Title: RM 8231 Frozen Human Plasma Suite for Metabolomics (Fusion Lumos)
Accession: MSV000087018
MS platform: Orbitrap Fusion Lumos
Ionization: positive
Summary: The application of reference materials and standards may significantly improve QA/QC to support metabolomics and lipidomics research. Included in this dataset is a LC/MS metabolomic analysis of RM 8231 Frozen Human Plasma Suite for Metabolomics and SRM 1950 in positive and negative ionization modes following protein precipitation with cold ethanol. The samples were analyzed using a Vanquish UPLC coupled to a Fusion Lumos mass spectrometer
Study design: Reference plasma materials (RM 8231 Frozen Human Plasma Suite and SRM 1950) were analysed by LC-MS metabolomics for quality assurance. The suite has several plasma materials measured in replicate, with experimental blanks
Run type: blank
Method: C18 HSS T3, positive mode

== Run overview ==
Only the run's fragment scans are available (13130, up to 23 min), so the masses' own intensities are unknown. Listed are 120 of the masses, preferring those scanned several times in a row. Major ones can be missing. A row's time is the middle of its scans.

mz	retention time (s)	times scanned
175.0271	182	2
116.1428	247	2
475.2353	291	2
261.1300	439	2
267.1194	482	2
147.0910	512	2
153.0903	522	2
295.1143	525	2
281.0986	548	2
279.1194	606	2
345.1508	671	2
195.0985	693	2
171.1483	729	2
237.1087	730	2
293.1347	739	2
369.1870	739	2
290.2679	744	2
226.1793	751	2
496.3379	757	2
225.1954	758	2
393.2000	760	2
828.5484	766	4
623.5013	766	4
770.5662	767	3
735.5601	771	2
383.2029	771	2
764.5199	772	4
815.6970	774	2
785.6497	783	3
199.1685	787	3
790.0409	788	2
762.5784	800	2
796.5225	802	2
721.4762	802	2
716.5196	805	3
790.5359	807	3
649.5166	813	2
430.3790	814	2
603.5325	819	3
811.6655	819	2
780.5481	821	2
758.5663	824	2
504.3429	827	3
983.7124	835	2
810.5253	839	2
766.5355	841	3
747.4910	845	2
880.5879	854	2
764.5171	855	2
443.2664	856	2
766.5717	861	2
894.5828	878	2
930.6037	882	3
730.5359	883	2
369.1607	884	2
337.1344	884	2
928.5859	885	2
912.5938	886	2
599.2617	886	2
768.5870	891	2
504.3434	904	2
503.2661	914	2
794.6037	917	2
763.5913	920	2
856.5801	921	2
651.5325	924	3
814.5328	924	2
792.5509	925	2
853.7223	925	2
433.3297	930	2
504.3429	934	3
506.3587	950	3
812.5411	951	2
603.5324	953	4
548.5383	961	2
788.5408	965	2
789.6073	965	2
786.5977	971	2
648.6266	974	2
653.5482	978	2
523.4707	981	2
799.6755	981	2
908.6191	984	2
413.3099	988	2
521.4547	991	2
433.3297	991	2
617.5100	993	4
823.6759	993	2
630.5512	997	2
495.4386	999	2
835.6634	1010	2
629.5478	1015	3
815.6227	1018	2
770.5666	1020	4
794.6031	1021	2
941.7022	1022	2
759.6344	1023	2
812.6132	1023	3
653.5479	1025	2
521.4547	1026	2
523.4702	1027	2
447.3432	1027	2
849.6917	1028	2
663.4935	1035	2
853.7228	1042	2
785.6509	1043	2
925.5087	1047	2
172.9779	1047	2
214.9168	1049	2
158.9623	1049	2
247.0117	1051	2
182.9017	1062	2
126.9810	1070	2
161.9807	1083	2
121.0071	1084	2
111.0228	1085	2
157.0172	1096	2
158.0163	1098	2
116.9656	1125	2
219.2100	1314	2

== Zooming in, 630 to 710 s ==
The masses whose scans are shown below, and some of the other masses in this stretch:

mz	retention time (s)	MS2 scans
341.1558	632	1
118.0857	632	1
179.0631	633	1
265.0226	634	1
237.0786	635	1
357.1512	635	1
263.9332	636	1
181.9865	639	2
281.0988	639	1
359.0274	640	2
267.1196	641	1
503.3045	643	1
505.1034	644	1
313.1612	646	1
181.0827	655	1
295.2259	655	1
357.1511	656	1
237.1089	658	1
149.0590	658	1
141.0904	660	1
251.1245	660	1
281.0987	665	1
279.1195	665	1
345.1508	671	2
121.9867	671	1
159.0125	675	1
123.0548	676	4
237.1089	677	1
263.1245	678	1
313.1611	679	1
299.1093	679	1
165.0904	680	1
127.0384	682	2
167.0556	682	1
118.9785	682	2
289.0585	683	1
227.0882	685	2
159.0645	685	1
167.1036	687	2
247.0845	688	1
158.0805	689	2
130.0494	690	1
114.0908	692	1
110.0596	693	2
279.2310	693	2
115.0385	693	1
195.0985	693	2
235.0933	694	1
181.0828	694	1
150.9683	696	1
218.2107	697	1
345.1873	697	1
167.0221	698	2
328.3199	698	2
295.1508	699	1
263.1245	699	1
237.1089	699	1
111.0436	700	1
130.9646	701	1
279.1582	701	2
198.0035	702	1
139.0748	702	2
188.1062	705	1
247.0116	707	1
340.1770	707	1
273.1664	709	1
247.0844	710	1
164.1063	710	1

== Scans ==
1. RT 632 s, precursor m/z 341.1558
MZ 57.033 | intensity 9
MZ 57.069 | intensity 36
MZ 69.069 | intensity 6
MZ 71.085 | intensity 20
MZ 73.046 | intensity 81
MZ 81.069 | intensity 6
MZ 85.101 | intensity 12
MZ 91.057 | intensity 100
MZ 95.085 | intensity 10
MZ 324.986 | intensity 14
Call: Fragments with one fitting formula: 95.085 C7H11+, 85.101 C6H13+, 81.069 C6H9+, 71.085 C5H11+, 69.069 C5H9+, 57.069 C4H9+, 57.033 C3H5O+. No confident formula. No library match.

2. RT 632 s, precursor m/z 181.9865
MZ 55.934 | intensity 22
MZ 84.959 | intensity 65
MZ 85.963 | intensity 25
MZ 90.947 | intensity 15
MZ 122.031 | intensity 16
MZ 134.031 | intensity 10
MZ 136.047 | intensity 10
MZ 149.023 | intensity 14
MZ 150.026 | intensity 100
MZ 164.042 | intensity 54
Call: No confident formula. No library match.

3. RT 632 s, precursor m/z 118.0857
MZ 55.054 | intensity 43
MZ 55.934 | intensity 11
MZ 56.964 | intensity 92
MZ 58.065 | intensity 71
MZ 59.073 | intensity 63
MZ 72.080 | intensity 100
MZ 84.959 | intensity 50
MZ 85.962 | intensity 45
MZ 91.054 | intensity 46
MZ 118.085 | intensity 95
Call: Ion formula probably C5H12NO2+. Likely class: Carboxylic acids and derivatives.
Assigned peaks:
- m/z 118.085 precursor
- m/z 72.080 C4H10N+ loss of CH2O2
- m/z 58.065 C3H8N+ loss of C2H4O2
- m/z 55.054 C4H7+ loss of CH5NO2

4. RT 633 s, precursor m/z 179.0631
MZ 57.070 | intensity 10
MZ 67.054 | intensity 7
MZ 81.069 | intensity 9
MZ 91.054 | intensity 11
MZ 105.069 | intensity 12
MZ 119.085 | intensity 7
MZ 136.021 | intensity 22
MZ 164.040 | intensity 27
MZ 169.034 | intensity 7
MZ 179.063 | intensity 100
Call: [M+H]+ of C9H10N2S; a weak lead is N,N-dimethyl-1,3-benzothiazol-2-amine, CN(C)c1nc2ccccc2s1 or something close to it.
Possible structures for C9H10N2S [M+H]+ (probability):
- N,N-dimethyl-1,3-benzothiazol-2-amine, CN(C)c1nc2ccccc2s1, p=0.34
- none of these, p=0.66
Assigned peaks:
- m/z 179.063 precursor
- m/z 164.040 C8H8N2S+•
- m/z 136.021 C7H6NS+ loss of C2H5N
- m/z 119.085 C9H11+ loss of N2S
- m/z 105.069 C8H9+ loss of CH2N2S
- m/z 91.054 C7H7+ loss of C2H4N2S
- m/z 81.069 C6H9+ loss of C3H2N2S
- m/z 67.054 C5H7+

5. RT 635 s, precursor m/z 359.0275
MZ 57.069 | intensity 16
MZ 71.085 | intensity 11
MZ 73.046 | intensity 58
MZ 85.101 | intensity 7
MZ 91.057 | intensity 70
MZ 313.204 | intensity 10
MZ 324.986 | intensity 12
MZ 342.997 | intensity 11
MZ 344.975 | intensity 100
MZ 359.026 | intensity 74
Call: Fragments with one fitting formula: 85.101 C6H13+, 71.085 C5H11+, 57.069 C4H9+. No confident formula. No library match.

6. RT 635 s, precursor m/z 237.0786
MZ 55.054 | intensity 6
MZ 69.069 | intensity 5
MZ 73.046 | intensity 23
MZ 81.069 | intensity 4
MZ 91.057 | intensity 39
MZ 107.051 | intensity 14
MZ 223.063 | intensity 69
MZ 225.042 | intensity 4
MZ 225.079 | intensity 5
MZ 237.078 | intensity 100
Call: Likely siloxane background ion.

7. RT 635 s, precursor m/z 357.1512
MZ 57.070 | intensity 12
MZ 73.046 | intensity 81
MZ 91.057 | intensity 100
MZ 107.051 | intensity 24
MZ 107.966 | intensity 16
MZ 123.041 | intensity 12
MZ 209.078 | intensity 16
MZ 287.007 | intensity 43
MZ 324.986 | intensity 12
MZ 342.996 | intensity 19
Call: Fragments with one fitting formula: 57.070 C4H9+. No confident formula. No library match.

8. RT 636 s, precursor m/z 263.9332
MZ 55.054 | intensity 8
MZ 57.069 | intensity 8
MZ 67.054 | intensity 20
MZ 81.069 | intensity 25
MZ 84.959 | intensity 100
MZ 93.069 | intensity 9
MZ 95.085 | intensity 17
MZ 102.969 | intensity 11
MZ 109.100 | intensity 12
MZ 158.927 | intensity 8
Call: Fragments with one fitting formula: 57.069 C4H9+, 55.054 C4H7+. No confident formula. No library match.

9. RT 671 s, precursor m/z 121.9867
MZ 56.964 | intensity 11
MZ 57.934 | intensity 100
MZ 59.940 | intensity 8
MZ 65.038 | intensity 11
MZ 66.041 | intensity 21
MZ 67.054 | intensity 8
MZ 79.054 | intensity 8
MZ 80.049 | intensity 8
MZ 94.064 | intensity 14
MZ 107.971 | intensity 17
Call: No confident formula. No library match.

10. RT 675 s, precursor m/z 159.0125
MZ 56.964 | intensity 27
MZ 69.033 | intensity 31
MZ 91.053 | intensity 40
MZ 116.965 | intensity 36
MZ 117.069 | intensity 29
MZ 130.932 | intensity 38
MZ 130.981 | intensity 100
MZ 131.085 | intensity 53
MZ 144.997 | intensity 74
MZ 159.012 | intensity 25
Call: Precursor loses C2H4 to 130.981, C3H6 to 116.965. No confident formula. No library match.

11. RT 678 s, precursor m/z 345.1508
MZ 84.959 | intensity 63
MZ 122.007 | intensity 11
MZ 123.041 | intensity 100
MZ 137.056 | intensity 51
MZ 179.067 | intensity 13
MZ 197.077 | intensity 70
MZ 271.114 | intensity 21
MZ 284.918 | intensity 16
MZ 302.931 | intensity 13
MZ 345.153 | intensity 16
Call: No confident formula. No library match.

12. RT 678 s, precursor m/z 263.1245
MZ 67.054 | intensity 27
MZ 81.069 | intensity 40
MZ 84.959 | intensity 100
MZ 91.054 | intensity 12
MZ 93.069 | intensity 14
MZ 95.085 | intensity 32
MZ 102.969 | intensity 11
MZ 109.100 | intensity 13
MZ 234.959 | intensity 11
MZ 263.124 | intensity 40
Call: Fragments with one fitting formula: 109.100 C8H13+, 95.085 C7H11+, 93.069 C7H9+, 91.054 C7H7+, 81.069 C6H9+, 67.054 C5H7+. No confident formula. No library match.

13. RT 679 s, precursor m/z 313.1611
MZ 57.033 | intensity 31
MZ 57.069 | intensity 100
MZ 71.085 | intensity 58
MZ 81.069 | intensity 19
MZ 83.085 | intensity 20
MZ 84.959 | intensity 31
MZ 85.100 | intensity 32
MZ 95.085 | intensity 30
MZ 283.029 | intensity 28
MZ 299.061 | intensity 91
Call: Ion formula probably C14H26NaO6+. This spectrum alone may not be enough to confirm it.
Assigned peaks:
- m/z 95.085 C7H11+
- m/z 85.100 C6H13+
- m/z 83.085 C6H11+
- m/z 81.069 C6H9+
- m/z 71.085 C5H11+
- m/z 57.069 C4H9+
- m/z 57.033 C3H5O+

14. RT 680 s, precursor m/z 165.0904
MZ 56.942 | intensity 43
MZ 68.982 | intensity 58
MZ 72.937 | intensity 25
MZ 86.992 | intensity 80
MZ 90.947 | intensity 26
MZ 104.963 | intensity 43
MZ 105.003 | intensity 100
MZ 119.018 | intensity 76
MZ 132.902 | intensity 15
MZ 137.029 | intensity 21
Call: Ion formula probably C10H13O2+. This spectrum alone may not be enough to confirm it. Some main peaks are unassigned, so the spectrum may be mixed.

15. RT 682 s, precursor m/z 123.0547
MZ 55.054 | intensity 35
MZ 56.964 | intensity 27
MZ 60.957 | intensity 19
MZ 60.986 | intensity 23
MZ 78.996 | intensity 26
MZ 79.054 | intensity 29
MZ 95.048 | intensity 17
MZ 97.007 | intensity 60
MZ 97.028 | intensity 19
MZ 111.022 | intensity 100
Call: Ion formula C6H7N2O+; adduct and structure open. This scan alone may not settle the call. Some main peaks are unassigned, so the spectrum may be mixed.

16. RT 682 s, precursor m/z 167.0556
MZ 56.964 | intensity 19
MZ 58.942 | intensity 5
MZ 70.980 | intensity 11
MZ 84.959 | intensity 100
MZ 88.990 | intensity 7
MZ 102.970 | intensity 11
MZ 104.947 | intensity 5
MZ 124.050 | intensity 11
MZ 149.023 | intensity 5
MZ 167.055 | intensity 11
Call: Ion formula probably C6H7N4O2+. This scan alone may not settle the call. Some main peaks are unassigned, so the spectrum may be mixed.

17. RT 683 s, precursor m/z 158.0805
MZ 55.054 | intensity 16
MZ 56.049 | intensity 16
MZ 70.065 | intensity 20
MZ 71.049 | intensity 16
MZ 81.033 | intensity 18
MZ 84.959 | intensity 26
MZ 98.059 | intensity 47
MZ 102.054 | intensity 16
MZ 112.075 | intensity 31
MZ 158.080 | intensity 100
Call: C7H12NO3+; most likely C7H11NO3 as [M+H]+. No structure assigned.
Assigned peaks:
- m/z 158.080 precursor
- m/z 112.075 C6H10NO+ loss of CH2O2
- m/z 102.054 C4H8NO2+ loss of C3H4O
- m/z 98.059 C5H8NO+ loss of C2H4O2
- m/z 81.033 C5H5O+ loss of C2H7NO2
- m/z 71.049 C4H7O+ loss of C3H5NO2
- m/z 70.065 C4H8N+ loss of C3H4O3
- m/z 56.049 C3H6N+
- m/z 55.054 C4H7+

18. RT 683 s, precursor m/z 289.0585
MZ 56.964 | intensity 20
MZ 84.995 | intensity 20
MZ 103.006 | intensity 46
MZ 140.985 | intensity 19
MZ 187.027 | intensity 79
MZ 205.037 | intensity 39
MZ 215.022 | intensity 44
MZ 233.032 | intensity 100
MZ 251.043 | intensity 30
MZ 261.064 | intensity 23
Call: Probably not a sample metabolite as such: calcium adduct ion, CaC11H16NO4Na+.

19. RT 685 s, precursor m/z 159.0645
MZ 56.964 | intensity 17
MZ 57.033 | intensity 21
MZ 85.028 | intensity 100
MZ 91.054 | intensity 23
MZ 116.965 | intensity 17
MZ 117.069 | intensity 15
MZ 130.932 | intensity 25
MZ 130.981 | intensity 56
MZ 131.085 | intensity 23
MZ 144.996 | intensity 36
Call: C7H11O4+; most likely C7H10O4 as [M+H]+. No structure assigned.

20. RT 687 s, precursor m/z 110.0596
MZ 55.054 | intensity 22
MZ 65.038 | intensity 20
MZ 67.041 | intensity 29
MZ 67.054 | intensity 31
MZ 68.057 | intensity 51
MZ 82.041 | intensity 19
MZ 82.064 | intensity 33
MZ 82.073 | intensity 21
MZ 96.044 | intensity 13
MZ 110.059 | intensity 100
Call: C6H8NO+; most likely C6H7NO as [M+H]+. No structure assigned.
Assigned peaks:
- m/z 110.059 precursor
- m/z 96.044 C5H6NO+ loss of CH2
- m/z 82.064 C5H8N+ loss of CO
- m/z 67.054 C5H7+ loss of HNCO
- m/z 65.038 C5H5+ loss of CH3NO
- m/z 55.054 C4H7+ loss of C2HNO

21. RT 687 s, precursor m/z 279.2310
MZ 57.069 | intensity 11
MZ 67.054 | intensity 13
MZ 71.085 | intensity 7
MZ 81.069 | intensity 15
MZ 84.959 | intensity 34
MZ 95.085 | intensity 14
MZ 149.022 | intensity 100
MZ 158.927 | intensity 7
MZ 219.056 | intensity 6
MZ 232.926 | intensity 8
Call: Ion formula probably C18H31O2+. Some main peaks are unassigned, so the spectrum may be mixed.

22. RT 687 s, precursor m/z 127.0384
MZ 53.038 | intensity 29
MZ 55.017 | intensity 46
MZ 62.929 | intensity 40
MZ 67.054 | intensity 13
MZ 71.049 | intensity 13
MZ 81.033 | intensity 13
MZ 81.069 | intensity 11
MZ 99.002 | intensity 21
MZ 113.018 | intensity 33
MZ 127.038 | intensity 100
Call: Ion formula probably C6H7O3+.

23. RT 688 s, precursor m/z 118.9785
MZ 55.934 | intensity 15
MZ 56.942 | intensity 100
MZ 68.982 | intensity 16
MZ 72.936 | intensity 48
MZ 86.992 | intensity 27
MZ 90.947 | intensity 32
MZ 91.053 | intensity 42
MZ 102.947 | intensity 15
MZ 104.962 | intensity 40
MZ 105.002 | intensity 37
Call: Probably not a sample metabolite as such: iron adduct ion, FeC2H7O2+.

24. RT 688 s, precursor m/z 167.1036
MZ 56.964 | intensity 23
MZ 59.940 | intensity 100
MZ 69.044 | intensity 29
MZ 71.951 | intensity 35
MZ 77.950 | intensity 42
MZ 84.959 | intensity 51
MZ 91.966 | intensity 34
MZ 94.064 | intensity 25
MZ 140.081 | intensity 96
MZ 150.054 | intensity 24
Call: Fragments with one fitting formula: 140.081 C6H10N3O+, 94.064 C6H8N+. No confident formula. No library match.

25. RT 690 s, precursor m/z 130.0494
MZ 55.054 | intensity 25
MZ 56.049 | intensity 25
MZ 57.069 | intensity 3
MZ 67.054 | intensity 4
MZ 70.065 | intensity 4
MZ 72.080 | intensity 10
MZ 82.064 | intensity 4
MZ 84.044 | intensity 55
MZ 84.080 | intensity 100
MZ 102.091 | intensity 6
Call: C5H8NO3+; most likely C5H7NO3 as [M+H]+. No structure assigned.

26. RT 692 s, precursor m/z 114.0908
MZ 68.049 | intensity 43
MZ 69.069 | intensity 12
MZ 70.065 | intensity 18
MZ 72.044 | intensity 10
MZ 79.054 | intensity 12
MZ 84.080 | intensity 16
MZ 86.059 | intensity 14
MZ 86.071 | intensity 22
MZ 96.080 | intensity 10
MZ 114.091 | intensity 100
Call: C6H12NO+; most likely C6H11NO as [M+H]+. No structure assigned.
Possible structures for C6H11NO [M+H]+ (probability):
- Caprolactam, OC1=NCCCCC1, p=0.33
- 2-imino-4-methylpentanal, CC(C)CC(=N)C=O, p=0.05
- 2-iminohexanal, CCCCC(=N)C=O, p=0.05
- none of these, p=0.57
Assigned peaks:
- m/z 114.091 precursor
- m/z 96.080 C6H10N+ loss of H2O
- m/z 86.059 C4H8NO+ loss of C2H4
- m/z 84.080 C5H10N+ loss of CH2O
- m/z 79.054 C6H7+ loss of H2O + NH3
- m/z 72.044 C3H6NO+ loss of C3H6
- m/z 70.065 C4H8N+ loss of C2H4O
- m/z 69.069 C5H9+ loss of CH3NO
- m/z 68.049 C4H6N+ loss of C2H6O

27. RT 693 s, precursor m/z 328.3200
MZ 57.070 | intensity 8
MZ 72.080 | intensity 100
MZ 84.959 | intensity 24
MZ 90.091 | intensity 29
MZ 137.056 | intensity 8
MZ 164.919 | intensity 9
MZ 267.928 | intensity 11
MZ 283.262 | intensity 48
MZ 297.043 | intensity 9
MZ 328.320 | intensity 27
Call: Ion formula C20H42NO2+; adduct and structure open. This scan alone may not settle the call.
Assigned peaks:
- m/z 328.320 precursor
- m/z 283.262 C18H35O2+ loss of C2H7N
- m/z 90.091 C4H12NO+
- m/z 72.080 C4H10N+
- m/z 57.070 C4H9+

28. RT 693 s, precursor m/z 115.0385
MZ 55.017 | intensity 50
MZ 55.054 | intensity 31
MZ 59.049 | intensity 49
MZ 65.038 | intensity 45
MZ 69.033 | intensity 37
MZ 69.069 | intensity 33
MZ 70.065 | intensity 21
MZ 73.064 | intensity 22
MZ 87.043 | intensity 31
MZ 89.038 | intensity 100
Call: Precursor loses CO to 87.043, CH2O2 to 69.033, C2H4O2 to 55.017. Fragments with one fitting formula: 87.043 C4H7O2+, 69.033 C4H5O+, 65.038 C5H5+, 59.049 C3H7O+, 55.054 C4H7+, 55.017 C3H3O+. No confident formula. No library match.

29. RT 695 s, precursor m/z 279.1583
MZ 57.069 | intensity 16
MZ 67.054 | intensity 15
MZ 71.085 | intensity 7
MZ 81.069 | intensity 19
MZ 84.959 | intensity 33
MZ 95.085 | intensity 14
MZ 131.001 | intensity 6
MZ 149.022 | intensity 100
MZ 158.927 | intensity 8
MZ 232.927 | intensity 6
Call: C16H23O4+; most likely C16H22O4 as [M+H]+. No structure assigned. Likely class: Benzene and substituted derivatives.
Possible structures for C16H22O4 [M+H]+ (probability):
- Dibutyl phthalate, CCCCOC(=O)c1ccccc1C(=O)OCCCC, p=0.20
- Diisobutyl phthalate, CC(C)COC(=O)c1ccccc1C(=O)OCC(C)C, p=0.06
- MEHP, CCCCC(CC)COC(=O)c1ccccc1C(=O)O, p=0.03
- none of these, p=0.71
Assigned peaks:
- m/z 149.022 C8H5O3+
- m/z 95.085 C7H11+
- m/z 81.069 C6H9+
- m/z 71.085 C5H11+
- m/z 67.054 C5H7+
- m/z 57.069 C4H9+

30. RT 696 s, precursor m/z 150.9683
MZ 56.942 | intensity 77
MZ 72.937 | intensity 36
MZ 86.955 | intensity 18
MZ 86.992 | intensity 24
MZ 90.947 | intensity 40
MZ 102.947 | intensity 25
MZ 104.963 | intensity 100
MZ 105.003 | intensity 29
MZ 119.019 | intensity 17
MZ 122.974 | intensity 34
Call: Likely inorganic or metal-containing ion.

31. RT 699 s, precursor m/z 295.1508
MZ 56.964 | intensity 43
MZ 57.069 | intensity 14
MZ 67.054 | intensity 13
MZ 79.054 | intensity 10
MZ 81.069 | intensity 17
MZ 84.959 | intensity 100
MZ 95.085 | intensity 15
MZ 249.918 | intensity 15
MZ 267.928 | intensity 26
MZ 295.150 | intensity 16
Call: Fragments with one fitting formula: 95.085 C7H11+, 81.069 C6H9+, 79.054 C6H7+, 67.054 C5H7+, 57.069 C4H9+. No confident formula. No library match.

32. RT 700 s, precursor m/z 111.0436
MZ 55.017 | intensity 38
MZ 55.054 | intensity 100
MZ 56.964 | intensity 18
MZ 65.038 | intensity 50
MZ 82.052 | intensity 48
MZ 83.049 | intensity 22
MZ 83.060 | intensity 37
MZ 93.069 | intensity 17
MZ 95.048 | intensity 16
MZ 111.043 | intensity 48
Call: C6H7O2+; most likely C6H6O2 as [M+H]+. No structure assigned.
Possible structures for C6H6O2 [M+H]+ (probability):
- Hydroquinone, Oc1ccc(O)cc1, p=0.05
- Resorcinol, Oc1cccc(O)c1, p=0.04
- Catechol, Oc1ccccc1O, p=0.04
- none of these, p=0.87
Assigned peaks:
- m/z 111.043 precursor
- m/z 83.049 C5H7O+ loss of CO
- m/z 65.038 C5H5+ loss of CH2O2
- m/z 55.054 C4H7+ loss of C2O2
- m/z 55.017 C3H3O+ loss of C3H4O

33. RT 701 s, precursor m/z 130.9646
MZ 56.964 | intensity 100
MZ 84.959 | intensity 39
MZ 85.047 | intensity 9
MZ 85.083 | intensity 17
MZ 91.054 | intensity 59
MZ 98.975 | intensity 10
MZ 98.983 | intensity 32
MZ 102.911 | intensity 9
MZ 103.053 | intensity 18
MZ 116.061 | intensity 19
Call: Probably not a sample metabolite as such: calcium adduct ion, CaC2H3O4+.

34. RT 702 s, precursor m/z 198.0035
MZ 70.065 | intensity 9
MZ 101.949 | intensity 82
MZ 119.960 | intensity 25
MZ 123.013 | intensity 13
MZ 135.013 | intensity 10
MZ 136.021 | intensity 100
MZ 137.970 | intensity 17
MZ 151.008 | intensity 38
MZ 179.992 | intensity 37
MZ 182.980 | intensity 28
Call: C8H8NOS2+; most likely C8H7NOS2 as [M+H]+. No structure assigned. Likely class: Benzothiazoles.
Possible structures for C8H7NOS2 [M+H]+ (probability):
- 2-methylsulfinyl-1,3-benzothiazole, CS(=O)c1nc2ccccc2s1 (in silico), p=0.21
- none of these, p=0.79
Assigned peaks:
- m/z 182.980 C7H5NOS2+•
- m/z 179.992 C8H6NS2+ loss of H2O
- m/z 151.008 C7H5NOS+•
- m/z 136.021 C7H6NS+ loss of CH2OS
- m/z 123.013 C6H5NS+•

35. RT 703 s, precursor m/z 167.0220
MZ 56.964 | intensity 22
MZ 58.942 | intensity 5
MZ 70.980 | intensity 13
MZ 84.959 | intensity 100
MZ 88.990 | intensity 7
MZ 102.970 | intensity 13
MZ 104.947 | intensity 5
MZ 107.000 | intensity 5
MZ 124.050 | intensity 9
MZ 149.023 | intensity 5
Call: Likely inorganic or metal-containing ion.

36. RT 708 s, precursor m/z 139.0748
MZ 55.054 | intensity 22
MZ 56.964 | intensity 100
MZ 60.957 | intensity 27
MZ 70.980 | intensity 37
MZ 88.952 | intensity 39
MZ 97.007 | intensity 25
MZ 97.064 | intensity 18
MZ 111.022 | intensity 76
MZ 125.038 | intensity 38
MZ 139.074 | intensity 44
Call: Ion formula probably C8H11O2+. This spectrum alone may not be enough to confirm it. Some main peaks are unassigned, so the spectrum may be mixed.

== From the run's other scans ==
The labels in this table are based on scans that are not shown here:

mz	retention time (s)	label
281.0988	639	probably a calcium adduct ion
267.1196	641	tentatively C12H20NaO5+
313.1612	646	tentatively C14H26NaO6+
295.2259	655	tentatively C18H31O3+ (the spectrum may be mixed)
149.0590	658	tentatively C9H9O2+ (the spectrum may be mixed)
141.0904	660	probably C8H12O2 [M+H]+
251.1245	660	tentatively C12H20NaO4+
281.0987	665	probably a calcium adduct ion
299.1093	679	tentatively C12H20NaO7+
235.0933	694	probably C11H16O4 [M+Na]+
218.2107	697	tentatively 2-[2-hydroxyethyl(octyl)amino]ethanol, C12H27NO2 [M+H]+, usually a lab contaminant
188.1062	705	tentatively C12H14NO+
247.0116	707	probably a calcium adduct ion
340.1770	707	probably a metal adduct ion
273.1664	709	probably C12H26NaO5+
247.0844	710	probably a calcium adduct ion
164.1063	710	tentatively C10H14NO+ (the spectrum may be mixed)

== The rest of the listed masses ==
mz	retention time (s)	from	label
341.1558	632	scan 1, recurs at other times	unknown (perhaps background, or a peak's tail)
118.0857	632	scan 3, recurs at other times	tentatively C5H12NO2+ (perhaps background, or a peak's tail)
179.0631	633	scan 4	tentatively N,N-dimethyl-1,3-benzothiazol-2-amine or an isomer, C9H10N2S [M+H]+, usually a lab contaminant
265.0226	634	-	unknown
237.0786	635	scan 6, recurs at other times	probably a siloxane background ion (perhaps background, or a peak's tail)
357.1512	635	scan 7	unknown
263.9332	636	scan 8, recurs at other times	unknown (perhaps background, or a peak's tail)
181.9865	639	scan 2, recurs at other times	unknown (perhaps background, or a peak's tail)
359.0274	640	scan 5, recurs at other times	unknown (perhaps background, or a peak's tail)
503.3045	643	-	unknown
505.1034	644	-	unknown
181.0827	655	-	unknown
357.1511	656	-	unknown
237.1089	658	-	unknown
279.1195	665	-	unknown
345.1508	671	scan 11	unknown
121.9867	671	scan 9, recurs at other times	unknown (perhaps background, or a peak's tail)
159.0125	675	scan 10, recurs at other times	unknown (perhaps background, or a peak's tail)
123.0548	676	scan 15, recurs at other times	probably C6H7N2O+ (the spectrum may be mixed) (perhaps background, or a peak's tail)
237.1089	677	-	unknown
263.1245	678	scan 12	unknown
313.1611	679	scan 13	tentatively C14H26NaO6+
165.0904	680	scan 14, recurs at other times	tentatively C10H13O2+ (the spectrum may be mixed) (perhaps background, or a peak's tail)
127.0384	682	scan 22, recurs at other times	tentatively C6H7O3+ (perhaps background, or a peak's tail)
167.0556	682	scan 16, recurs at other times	tentatively C6H7N4O2+ (the spectrum may be mixed) (perhaps background, or a peak's tail)
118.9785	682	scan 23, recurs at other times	probably an iron adduct ion (perhaps background, or a peak's tail)
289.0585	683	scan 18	probably a calcium adduct ion
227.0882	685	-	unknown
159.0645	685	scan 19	probably C7H10O4 [M+H]+
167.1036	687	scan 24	unknown
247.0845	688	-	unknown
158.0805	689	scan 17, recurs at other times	probably C7H11NO3 [M+H]+ (perhaps background, or a peak's tail)
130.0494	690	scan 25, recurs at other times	probably C5H7NO3 [M+H]+ (perhaps background, or a peak's tail)
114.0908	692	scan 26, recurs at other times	probably C6H11NO [M+H]+ (perhaps background, or a peak's tail)
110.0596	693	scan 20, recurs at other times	probably C6H7NO [M+H]+ (perhaps background, or a peak's tail)
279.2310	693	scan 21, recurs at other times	tentatively C18H31O2+ (the spectrum may be mixed) (perhaps background, or a peak's tail)
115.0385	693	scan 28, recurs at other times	unknown (perhaps background, or a peak's tail)
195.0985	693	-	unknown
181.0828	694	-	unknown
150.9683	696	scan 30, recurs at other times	probably an inorganic or metal-containing ion (perhaps background, or a peak's tail)
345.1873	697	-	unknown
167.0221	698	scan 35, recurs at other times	probably an inorganic or metal-containing ion (perhaps background, or a peak's tail)
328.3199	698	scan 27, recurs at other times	probably C20H42NO2+ (perhaps background, or a peak's tail)
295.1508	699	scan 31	unknown
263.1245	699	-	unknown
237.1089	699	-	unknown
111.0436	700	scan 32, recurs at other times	probably C6H6O2 [M+H]+ (perhaps background, or a peak's tail)
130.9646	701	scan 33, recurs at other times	probably a calcium adduct ion (perhaps background, or a peak's tail)
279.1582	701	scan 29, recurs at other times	probably C16H22O4 [M+H]+ (perhaps background, or a peak's tail)
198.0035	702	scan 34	probably C8H7NOS2 [M+H]+
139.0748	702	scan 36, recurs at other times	tentatively C8H11O2+ (the spectrum may be mixed) (perhaps background, or a peak's tail)